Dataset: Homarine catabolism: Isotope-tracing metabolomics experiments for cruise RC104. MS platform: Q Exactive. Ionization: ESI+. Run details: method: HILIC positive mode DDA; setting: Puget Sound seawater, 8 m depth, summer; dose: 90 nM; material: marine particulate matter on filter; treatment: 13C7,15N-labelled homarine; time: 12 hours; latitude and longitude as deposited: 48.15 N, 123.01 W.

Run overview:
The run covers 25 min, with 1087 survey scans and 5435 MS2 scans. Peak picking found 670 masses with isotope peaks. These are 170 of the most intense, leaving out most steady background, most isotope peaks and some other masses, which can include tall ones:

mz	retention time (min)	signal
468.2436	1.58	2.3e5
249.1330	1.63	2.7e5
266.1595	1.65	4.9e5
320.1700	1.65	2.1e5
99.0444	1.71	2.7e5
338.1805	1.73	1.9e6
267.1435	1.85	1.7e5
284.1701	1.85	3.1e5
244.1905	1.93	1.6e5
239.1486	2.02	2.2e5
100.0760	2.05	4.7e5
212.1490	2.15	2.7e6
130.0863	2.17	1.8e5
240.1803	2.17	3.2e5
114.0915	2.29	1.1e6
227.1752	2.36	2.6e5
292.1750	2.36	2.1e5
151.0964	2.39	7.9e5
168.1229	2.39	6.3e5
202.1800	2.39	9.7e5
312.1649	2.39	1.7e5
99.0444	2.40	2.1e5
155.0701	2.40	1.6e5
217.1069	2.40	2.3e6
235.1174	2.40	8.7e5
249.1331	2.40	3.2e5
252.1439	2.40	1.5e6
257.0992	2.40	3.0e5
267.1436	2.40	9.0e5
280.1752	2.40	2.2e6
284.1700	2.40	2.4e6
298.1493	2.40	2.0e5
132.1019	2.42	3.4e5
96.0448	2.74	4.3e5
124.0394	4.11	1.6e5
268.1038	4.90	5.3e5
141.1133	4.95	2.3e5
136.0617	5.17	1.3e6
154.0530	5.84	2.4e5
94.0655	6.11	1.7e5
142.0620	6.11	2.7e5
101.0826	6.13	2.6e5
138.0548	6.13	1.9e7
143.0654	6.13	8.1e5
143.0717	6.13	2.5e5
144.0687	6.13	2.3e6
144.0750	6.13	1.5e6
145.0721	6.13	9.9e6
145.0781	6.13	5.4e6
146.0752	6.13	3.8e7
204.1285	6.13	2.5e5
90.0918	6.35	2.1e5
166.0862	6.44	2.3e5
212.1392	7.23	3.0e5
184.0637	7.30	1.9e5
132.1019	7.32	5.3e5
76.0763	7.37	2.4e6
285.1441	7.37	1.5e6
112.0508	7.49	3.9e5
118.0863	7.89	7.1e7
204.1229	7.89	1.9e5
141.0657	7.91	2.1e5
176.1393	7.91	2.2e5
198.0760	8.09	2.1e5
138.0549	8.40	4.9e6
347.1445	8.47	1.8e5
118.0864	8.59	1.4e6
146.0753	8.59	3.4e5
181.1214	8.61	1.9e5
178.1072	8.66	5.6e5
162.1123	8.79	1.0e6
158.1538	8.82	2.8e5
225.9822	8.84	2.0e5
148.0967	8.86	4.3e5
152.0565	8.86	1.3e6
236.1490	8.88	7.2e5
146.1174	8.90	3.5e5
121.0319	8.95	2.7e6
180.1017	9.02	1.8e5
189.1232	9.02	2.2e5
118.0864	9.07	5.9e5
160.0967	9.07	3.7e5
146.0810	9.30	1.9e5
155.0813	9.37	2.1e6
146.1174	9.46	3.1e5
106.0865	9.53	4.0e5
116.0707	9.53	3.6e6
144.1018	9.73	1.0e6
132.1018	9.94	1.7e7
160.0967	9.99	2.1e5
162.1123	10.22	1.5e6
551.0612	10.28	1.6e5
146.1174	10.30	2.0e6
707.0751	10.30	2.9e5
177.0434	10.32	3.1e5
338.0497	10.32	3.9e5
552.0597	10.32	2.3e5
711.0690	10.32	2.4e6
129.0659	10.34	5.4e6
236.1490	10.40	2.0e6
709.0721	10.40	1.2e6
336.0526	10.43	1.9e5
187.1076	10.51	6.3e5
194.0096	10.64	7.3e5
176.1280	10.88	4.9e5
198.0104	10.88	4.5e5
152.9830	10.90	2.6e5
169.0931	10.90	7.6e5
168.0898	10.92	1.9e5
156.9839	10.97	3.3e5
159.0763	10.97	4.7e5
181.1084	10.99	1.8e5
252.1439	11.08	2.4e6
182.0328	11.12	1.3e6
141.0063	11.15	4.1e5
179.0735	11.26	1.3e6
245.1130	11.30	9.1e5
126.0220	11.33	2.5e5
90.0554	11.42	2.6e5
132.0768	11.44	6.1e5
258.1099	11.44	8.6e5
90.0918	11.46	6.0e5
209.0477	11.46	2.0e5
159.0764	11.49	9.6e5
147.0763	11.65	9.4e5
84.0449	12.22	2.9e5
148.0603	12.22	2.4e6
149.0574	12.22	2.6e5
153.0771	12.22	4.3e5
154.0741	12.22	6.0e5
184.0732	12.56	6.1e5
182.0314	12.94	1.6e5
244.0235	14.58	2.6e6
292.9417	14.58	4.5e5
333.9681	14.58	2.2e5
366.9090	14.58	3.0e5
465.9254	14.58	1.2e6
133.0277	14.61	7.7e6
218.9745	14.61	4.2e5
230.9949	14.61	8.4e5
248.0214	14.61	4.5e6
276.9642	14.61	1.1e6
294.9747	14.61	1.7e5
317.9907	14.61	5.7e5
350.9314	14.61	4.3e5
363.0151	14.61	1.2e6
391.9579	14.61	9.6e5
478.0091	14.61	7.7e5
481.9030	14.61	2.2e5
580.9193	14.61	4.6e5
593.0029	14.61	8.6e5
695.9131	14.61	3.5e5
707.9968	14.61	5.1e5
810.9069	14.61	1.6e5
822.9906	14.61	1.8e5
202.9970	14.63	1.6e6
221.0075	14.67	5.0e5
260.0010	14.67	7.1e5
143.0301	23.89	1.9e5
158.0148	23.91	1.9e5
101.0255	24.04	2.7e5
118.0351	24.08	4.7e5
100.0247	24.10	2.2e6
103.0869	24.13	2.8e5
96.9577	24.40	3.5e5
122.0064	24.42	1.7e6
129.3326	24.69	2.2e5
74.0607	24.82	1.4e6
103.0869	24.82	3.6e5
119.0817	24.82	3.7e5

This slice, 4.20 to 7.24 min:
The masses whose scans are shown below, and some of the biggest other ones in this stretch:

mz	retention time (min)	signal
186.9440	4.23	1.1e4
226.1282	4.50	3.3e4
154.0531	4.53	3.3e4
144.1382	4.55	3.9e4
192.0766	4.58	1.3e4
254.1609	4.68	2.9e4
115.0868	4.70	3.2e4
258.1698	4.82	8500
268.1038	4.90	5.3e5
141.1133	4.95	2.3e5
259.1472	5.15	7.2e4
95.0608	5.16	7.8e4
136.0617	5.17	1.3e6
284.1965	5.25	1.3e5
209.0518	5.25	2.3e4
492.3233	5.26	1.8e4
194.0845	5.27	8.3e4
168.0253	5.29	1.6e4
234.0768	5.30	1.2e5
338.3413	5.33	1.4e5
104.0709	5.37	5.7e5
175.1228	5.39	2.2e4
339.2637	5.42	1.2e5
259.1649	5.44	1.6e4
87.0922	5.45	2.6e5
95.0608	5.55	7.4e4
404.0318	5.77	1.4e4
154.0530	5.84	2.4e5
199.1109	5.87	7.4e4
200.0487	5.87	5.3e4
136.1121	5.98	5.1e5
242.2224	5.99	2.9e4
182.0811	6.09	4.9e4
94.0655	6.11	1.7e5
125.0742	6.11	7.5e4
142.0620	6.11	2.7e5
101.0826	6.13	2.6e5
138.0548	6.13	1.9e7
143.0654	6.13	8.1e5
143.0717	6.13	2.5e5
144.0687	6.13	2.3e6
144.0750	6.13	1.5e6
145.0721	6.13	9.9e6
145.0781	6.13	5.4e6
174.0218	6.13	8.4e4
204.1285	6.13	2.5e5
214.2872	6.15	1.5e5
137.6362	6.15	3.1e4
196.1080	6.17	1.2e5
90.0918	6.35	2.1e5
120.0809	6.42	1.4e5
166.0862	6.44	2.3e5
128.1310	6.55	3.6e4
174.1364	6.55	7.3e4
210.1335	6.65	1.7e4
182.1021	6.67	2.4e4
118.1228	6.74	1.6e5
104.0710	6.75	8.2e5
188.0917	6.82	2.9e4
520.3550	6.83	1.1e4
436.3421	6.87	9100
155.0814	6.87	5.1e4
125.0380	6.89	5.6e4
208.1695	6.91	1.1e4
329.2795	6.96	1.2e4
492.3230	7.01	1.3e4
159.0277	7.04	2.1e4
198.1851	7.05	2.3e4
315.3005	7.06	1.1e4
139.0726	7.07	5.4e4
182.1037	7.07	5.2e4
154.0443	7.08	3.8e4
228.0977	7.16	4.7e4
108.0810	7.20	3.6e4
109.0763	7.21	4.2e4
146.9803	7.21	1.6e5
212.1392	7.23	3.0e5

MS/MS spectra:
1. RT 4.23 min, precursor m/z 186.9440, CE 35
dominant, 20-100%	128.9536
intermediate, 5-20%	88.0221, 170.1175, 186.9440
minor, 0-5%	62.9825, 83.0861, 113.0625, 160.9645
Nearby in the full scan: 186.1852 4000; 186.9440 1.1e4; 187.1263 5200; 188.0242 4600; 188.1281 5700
Likely inorganic or metal-containing ion. (p = 0.80)

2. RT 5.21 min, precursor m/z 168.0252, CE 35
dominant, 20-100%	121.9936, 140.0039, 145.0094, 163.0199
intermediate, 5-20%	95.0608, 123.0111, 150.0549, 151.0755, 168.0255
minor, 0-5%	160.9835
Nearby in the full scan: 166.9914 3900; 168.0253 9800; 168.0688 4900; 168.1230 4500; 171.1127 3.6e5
Probably not a sample metabolite as such: magnesium adduct ion, MgC4H6N3O3+. (p = 0.63) The spectrum may be mixed.

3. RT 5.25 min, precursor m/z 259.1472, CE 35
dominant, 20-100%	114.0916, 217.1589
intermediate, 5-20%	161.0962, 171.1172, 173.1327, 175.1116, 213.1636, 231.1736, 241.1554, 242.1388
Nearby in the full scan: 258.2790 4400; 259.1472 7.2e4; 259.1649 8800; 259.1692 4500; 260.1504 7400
By mass alone: 171.1172 C13H15+, 114.0916 C6H12NO+. Ranked ion formulas (unconfirmed): C12H23N2O2S+, score 0.20. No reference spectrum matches.

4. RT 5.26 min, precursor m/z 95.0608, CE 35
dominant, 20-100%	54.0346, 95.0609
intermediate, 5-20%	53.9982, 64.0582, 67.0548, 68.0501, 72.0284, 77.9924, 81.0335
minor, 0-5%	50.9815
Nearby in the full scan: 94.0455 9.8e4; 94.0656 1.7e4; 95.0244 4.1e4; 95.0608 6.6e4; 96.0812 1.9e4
Losses from the precursor: HCN to 68.0501. By mass alone: 68.0501 C4H6N+, 67.0548 C5H7+. No confident formula. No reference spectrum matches. The spectrum may be mixed.

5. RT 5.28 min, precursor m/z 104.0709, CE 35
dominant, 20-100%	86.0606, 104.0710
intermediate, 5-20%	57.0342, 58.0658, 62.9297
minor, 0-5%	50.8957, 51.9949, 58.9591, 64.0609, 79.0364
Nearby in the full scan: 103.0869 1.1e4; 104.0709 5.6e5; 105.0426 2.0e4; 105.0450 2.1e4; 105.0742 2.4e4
[M+H]+ of C4H9NO2, probably 3-aminoisobutanoic acid, CC(CN)C(=O)O. (p = 0.78).
Structure candidates for C4H9NO2 [M+H]+, most likely first:
- 3-aminoisobutanoic acid, CC(CN)C(=O)O (0.78)
- something else (0.22)
Assigned peaks:
- 57.0342 C3H5O+ (CH5NO lost)
- 58.0658 C3H8N+ (CH2O2 lost)
- 86.0606 C4H8NO+ (H2O lost)
- 104.0710 C4H10NO2+ precursor

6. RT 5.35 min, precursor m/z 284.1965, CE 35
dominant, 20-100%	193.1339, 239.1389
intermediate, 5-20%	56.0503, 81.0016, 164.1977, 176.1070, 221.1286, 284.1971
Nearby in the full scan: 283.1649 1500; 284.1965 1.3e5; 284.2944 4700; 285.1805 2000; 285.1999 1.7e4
Best ion formula, uncertain: C14H26N3O3+. (p = 0.86).
Assigned peaks:
- 56.0503 C3H6N+
- 176.1070 C11H14NO+
- 193.1339 C11H17N2O+ (C3H9NO2 lost)
- 221.1286 C12H17N2O2+
- 239.1389 C12H19N2O3+ (C2H7N lost)
- 284.1971 C14H26N3O3+ precursor

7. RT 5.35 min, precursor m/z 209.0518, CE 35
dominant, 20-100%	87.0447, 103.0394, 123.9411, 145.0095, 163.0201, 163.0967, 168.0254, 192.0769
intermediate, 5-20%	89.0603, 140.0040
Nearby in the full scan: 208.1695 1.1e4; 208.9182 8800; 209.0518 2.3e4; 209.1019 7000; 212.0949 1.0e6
By mass alone: 103.0394 C4H7O3+. No confident formula. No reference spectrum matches. The spectrum may be mixed.

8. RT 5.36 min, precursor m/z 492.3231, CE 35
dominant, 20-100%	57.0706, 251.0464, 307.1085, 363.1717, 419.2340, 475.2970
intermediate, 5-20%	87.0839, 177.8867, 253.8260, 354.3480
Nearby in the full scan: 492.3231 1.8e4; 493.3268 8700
C28H47NO4P+; most likely C28H43O4P as [M+NH4]+. No structure assigned.

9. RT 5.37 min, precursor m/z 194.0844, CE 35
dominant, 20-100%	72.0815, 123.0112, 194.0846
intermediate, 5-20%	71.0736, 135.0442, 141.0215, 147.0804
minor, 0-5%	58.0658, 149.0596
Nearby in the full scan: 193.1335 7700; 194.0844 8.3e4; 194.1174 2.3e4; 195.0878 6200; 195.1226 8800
Best ion formula, uncertain: C7H16NO3S+. (p = 0.77).
Assigned peaks:
- 72.0815 C4H10N+
- 123.0112 C3H7O3S+ (C4H9N lost)
- 194.0846 C7H16NO3S+ precursor

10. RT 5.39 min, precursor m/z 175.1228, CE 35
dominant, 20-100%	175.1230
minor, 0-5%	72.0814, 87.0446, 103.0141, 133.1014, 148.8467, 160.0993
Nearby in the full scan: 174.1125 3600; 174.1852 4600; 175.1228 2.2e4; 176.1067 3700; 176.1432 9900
Best ion formula, uncertain: C11H15N2+. (p = 0.74).
Structure candidates for C11H14N2 [M+H]+, most likely first:
- 1,2,4,7-tetramethylbenzimidazole, Cc1ccc(C)c2c1nc(C)n2C (0.14)
- 2-ethyl-5,5-dimethylimidazo[1,2-a]pyridine, CCc1cn2c(n1)C=C=CC2(C)C (0.03)
- something else (0.83)
Assigned peaks:
- 72.0814 C4H10N+
- 133.1014 C10H13+ (CH2N2 lost)
- 160.0993 C10H12N2+•
- 175.1230 C11H15N2+ precursor

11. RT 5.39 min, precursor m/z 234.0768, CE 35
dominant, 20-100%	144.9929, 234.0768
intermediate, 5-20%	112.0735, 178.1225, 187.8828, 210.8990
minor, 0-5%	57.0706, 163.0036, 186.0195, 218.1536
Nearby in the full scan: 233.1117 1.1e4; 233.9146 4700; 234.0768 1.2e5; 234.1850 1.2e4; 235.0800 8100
[M+Na]+ of C7H17NO4S; best candidate, uncertain: C[N+](C)(CCO)CCCS(=O)(=O)[O-]. (p = 0.54).
Structure candidates for C7H17NO4S [M+Na]+, most likely first:
- C[N+](C)(CCO)CCCS(=O)(=O)[O-] (0.54)
- something else (0.46)
Assigned peaks:
- 112.0735 C4H11NNaO+
- 144.9929 C3H6NaO3S+ (C4H11NO lost)
- 234.0768 C7H17NNaO4S+ precursor

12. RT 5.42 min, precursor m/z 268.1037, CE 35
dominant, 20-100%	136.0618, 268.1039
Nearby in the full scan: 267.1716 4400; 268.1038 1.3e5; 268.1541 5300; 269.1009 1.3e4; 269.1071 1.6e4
Ion formula C10H14N5O4+; adduct and structure open. This scan alone may not settle the call. (p = 0.94).
Structure candidates for C10H13N5O4 [M+H]+, most likely first:
- 2-(hydroxymethyl)-5-(2-imino-1H-purin-9-yl)oxolane-3,4-diol, N=c1nc2c(c[nH]1)ncn2C1OC(CO)C(O)C1O (0.11)
- Adenosine, Nc1ncnc2c1ncn2C1OC(CO)C(O)C1O (0.06)
- 2-(6-aminopurin-9-yl)-5-methoxyoxolane-3,4-diol, COC1OC(n2cnc3c(N)ncnc32)C(O)C1O (0.05)
- Nc1nncc2c1ncn2C1OC(CO)C(O)C1O (0.03)
- something else (0.75)
Assigned peaks:
- 136.0618 C5H6N5+
- 268.1039 C10H14N5O4+ precursor

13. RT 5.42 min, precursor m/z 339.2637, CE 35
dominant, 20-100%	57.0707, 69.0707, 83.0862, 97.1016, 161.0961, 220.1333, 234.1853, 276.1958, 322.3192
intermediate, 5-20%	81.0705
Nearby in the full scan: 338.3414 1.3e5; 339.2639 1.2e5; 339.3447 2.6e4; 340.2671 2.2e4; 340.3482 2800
By mass alone: 97.1016 C7H13+, 83.0862 C6H11+, 81.0705 C6H9+. No confident formula. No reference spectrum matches.

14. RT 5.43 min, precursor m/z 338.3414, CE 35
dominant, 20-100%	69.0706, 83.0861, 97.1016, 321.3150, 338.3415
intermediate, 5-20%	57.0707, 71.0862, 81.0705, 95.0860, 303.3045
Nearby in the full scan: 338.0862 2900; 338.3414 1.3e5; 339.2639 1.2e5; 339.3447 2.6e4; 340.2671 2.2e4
Probably FA 22:1 amide, C22H43NO, as [M+H]+. (p = 0.85).
Assigned peaks:
- 57.0707 C4H9+
- 69.0706 C5H9+
- 71.0862 C5H11+
- 81.0705 C6H9+
- 83.0861 C6H11+
- 95.0860 C7H11+
- 97.1016 C7H13+
- 303.3045 C22H39+ (H2O + NH3 lost)
- 338.3415 C22H44NO+ precursor

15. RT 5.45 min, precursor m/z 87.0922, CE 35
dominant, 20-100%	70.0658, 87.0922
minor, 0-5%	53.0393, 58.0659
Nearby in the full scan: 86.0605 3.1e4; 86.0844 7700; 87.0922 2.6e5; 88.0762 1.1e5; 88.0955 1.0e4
C4H11N2+; most likely C4H10N2 as [M+H]+. No structure assigned. (p = 0.87).
Assigned peaks:
- 70.0658 C4H8N+ (NH3 lost)
- 87.0922 C4H11N2+ precursor

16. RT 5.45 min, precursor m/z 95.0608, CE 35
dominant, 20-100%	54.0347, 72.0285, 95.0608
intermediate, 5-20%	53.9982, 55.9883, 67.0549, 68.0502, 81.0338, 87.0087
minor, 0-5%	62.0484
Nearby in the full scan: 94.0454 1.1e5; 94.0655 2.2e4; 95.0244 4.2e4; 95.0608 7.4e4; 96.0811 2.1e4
Losses from the precursor: HCN to 68.0502. By mass alone: 67.0549 C5H7+. No confident formula. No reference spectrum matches.

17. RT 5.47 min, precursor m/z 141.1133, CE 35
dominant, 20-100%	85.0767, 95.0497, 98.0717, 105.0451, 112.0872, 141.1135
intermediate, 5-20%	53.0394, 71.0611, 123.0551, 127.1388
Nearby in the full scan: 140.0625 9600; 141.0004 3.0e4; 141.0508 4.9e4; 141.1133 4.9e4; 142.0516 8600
[M+H]+ of C6H12N4; best candidate, uncertain: Methenamine, C1N2CN3CN1CN(C2)C3. (p = 0.61) The spectrum may be mixed.
Structure candidates for C6H12N4 [M+H]+, most likely first:
- Methenamine, C1N2CN3CN1CN(C2)C3 (0.61)
- 1,3,5,7-tetrazatricyclo[5.1.1.13,5]decane, C1N2CN1CN1CN(C1)C2 (0.16)
- 1,2,3,4,5,6,7,8-octahydropyrazino[2,3-b]pyrazine, C1CNC2=C(N1)NCCN2 (0.04)
- something else (0.19)
Assigned peaks:
- 53.0394 C4H5+ (C2H8N4 lost)
- 71.0611 C3H7N2+ (C3H6N2 lost)
- 85.0767 C4H9N2+ (C2H4N2 lost)
- 98.0717 C4H8N3+ (C2H5N lost)
- 112.0872 C5H10N3+ (CH3N lost)
- 141.1135 C6H13N4+ precursor

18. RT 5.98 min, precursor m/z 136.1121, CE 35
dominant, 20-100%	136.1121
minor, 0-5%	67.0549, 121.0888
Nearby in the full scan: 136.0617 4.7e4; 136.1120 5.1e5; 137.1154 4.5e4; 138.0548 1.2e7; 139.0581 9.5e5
Ion formula C9H14N+; adduct and structure open. (p = 1.00).
Assigned peaks:
- 67.0549 C5H7+ (C4H7N lost)
- 121.0888 C8H11N+•
- 136.1121 C9H14N+ precursor

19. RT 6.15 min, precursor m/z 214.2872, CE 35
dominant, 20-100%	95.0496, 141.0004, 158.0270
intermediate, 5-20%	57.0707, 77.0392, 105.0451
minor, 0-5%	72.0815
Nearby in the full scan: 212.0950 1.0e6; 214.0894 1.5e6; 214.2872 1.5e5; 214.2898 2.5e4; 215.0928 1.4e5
No confident formula. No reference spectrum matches. The spectrum may be mixed.

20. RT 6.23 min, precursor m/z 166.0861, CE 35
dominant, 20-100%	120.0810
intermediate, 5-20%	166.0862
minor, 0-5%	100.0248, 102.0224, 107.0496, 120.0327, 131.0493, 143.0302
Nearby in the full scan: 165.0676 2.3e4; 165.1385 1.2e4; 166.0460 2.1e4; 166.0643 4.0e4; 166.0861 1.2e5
Neutral formula C9H11NO2 ([M+H]+); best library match Phenylalanine, SMILES NC(Cc1ccccc1)C(=O)O.
Assigned peaks:
- 107.0496 C7H7O+ (C2H5NO lost)
- 120.0810 C8H10N+ (CH2O2 lost)
- 131.0493 C9H7O+ (H2O + NH3 lost)
- 166.0862 C9H12NO2+ precursor

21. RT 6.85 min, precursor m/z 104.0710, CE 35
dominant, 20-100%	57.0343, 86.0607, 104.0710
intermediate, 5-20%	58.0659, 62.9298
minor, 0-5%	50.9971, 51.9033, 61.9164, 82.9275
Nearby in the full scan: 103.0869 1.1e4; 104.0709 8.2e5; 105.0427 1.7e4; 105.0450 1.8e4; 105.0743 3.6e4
[M+H]+ of C4H9NO2, probably 3-aminoisobutanoic acid, CC(CN)C(=O)O. (p = 0.79).
Structure candidates for C4H9NO2 [M+H]+, most likely first:
- 3-aminoisobutanoic acid, CC(CN)C(=O)O (0.79)
- something else (0.21)
Assigned peaks:
- 57.0343 C3H5O+ (CH5NO lost)
- 58.0659 C3H8N+ (CH2O2 lost)
- 86.0607 C4H8NO+ (H2O lost)
- 104.0710 C4H10NO2+ precursor

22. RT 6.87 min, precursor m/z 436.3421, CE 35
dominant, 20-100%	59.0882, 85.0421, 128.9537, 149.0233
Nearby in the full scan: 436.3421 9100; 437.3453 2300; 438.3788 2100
Best ion formula, uncertain: C26H46NO4+. (p = 0.62).
Assigned peaks:
- 149.0233 C8H5O3+

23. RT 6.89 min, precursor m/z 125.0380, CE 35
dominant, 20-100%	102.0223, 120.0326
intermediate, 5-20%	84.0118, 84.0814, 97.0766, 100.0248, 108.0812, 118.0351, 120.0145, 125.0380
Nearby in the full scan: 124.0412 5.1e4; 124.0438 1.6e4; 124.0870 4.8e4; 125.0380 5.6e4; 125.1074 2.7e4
No confident formula. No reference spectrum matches.

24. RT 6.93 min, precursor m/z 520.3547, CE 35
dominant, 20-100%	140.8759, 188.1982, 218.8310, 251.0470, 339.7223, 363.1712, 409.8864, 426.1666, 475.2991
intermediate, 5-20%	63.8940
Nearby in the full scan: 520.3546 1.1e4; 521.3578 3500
Best ion formula, uncertain: C30H51NO4P+. This scan alone may not settle the call. Some main peaks are unassigned, so the spectrum may be mixed.

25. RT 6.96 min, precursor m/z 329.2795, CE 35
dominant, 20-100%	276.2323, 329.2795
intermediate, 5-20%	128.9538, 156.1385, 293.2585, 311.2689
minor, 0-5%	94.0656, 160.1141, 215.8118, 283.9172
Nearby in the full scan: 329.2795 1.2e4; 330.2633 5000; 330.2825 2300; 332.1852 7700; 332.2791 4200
Ion formula C18H37N2O3+; adduct and structure open.

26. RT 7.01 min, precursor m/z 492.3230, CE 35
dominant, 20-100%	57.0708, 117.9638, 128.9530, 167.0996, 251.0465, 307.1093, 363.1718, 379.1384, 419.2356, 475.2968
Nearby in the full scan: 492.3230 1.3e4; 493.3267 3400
Ion formula C28H47NO4P+; adduct and structure open. (p = 0.94). Likely class: Organic phosphoric acids and derivatives.
Assigned peaks:
- 57.0708 C4H9+
- 251.0465 C12H12O4P+
- 307.1093 C16H20O4P+
- 363.1718 C20H28O4P+
- 419.2356 C24H36O4P+ (C4H11N lost)

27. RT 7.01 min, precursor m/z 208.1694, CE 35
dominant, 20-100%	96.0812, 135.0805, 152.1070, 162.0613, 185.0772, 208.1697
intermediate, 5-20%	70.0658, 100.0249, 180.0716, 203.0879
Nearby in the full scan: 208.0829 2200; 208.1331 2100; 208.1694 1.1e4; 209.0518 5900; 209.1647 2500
Ion formula C13H22NO+; adduct and structure open.

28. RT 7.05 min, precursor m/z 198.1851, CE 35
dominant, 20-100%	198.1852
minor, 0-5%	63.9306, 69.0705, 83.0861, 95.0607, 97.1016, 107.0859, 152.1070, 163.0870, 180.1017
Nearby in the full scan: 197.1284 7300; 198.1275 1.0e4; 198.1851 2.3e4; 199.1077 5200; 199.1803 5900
Ion formula C12H24NO+; adduct and structure open. The spectrum may be mixed.

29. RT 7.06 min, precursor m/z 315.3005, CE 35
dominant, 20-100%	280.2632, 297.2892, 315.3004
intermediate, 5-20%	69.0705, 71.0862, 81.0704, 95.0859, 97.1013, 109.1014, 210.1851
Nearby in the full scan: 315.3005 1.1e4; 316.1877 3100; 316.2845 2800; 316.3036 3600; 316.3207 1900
Ion formula C18H39N2O2+; adduct and structure open.

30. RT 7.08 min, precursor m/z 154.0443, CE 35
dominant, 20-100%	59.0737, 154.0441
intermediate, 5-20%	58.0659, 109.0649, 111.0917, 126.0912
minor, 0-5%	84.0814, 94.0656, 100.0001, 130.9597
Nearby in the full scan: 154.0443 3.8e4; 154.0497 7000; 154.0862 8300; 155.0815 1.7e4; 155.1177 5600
By mass alone: 109.0649 C7H9O+, 94.0656 C6H8N+. No confident formula. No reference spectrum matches.

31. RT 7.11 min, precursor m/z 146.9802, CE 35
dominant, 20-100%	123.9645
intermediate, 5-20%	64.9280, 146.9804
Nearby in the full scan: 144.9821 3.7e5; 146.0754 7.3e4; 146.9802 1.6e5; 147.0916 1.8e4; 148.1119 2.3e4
Probably not a sample metabolite as such: magnesium adduct ion, MgC2H4N2O2Cl+. (p = 0.69)

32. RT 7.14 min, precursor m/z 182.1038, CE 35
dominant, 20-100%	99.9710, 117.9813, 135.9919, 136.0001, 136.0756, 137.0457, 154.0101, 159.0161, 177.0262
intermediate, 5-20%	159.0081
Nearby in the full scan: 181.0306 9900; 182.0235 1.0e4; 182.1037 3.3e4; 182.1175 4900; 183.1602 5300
Best ion formula, uncertain: C7H12N5O+. This scan alone may not settle the call. Some main peaks are unassigned, so the spectrum may be mixed.

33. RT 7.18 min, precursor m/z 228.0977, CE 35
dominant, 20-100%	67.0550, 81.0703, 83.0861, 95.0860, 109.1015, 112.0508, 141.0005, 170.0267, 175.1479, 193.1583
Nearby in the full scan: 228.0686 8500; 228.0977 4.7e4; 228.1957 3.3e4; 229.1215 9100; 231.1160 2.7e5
Tentatively Deoxycytidine, N=c1ccn(C2CC(O)C(CO)O2)c(O)n1 or a related isomer (C9H13N3O4, [M+H]+). (p = 0.59) The spectrum may be mixed.
Structure candidates for C9H13N3O4 [M+H]+, most likely first:
- Deoxycytidine, N=c1ccn(C2CC(O)C(CO)O2)c(O)n1 (0.35)
- CC1OC(n2ccc(N)nc2=O)C(O)C1O (0.04)
- Pentopyranine-C, N=c1ccn(C2OCC(O)CC2O)c(O)n1 (0.03)
- something else (0.58)
Assigned peaks:
- 67.0550 C5H7+
- 81.0703 C6H9+
- 83.0861 C6H11+
- 95.0860 C7H11+
- 109.1015 C8H13+
- 112.0508 C4H6N3O+

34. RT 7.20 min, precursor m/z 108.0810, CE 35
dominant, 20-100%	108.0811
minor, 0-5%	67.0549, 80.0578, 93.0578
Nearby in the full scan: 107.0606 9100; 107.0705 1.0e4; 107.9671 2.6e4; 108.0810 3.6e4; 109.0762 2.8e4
Best ion formula, uncertain: C7H10N+. (p = 0.80).
Assigned peaks:
- 67.0549 C5H7+ (C2H3N lost)
- 93.0578 C6H7N+•
- 108.0811 C7H10N+ precursor

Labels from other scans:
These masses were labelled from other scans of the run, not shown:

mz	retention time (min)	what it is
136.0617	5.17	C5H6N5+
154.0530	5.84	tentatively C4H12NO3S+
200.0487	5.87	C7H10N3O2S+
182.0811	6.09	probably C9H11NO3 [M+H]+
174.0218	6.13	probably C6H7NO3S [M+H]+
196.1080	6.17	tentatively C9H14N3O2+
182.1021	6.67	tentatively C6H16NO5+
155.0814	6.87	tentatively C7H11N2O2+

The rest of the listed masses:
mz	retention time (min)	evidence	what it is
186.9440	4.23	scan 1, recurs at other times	probably an inorganic or metal-containing ion (perhaps background, or a peak's tail)
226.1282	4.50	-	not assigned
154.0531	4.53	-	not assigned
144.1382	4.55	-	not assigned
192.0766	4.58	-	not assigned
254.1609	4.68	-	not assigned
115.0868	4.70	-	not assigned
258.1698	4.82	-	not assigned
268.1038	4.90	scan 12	probably C10H14N5O4+
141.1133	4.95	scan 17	tentatively Methenamine, C6H12N4 [M+H]+ (the spectrum may be mixed), usually a lab contaminant
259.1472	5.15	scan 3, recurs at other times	not assigned (perhaps background, or a peak's tail)
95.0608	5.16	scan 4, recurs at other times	not assigned (perhaps background, or a peak's tail)
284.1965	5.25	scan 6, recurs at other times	tentatively C14H26N3O3+ (perhaps background, or a peak's tail)
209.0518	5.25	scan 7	not assigned
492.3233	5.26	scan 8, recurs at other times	probably C28H43O4P [M+NH4]+ (perhaps background, or a peak's tail)
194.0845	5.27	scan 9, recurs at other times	tentatively C7H16NO3S+ (perhaps background, or a peak's tail)
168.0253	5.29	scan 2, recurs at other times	probably a magnesium adduct ion (perhaps background, or a peak's tail)
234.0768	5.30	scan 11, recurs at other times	tentatively C[N+](C)(CCO)CCCS(=O)(=O)[O-], C7H17NO4S [M+Na]+, usually a lab contaminant (perhaps background, or a peak's tail)
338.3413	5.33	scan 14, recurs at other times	likely FA 22:1 amide, C22H43NO [M+H]+, usually a lab contaminant (perhaps background, or a peak's tail)
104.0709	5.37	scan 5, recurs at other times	likely 3-aminoisobutanoic acid, C4H9NO2 [M+H]+ (perhaps background, or a peak's tail)
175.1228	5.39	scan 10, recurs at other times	tentatively C11H15N2+ (perhaps background, or a peak's tail)
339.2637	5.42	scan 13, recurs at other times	not assigned (perhaps background, or a peak's tail)
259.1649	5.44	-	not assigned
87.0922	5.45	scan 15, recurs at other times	probably C4H10N2 [M+H]+ (perhaps background, or a peak's tail)
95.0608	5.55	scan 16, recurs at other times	not assigned (perhaps background, or a peak's tail)
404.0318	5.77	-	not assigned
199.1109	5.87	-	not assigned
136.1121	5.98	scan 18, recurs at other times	C9H14N+ (perhaps background, or a peak's tail)
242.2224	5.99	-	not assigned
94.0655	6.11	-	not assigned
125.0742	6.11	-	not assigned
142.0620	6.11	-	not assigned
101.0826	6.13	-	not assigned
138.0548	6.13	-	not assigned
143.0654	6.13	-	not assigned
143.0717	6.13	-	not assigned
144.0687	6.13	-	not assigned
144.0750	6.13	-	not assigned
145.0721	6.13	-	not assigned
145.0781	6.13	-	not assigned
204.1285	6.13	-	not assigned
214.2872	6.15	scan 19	not assigned
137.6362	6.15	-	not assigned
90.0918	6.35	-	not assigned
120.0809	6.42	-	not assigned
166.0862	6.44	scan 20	putatively Phenylalanine, C9H11NO2 [M+H]+
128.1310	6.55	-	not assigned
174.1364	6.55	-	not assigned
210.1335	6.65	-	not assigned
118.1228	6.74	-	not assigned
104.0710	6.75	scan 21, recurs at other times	likely 3-aminoisobutanoic acid, C4H9NO2 [M+H]+ (perhaps background, or a peak's tail)
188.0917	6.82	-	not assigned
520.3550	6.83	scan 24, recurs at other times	tentatively C30H51NO4P+ (the spectrum may be mixed) (perhaps background, or a peak's tail)
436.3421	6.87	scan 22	tentatively C26H46NO4+
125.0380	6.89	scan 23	not assigned
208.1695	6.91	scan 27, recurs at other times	probably C13H22NO+ (perhaps background, or a peak's tail)
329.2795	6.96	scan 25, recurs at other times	probably C18H37N2O3+ (perhaps background, or a peak's tail)
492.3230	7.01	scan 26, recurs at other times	C28H47NO4P+ (perhaps background, or a peak's tail)
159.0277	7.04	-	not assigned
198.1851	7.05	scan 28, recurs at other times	probably C12H24NO+ (the spectrum may be mixed) (perhaps background, or a peak's tail)
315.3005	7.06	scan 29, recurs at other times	probably C18H39N2O2+ (perhaps background, or a peak's tail)
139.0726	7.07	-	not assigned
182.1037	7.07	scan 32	tentatively C7H12N5O+ (the spectrum may be mixed)
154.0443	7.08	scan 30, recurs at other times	not assigned (perhaps background, or a peak's tail)
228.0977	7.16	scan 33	tentatively Deoxycytidine or an isomer, C9H13N3O4 [M+H]+ (the spectrum may be mixed)
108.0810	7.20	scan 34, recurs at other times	tentatively C7H10N+ (perhaps background, or a peak's tail)
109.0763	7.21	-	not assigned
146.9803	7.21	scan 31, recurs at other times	probably a magnesium adduct ion (perhaps background, or a peak's tail)
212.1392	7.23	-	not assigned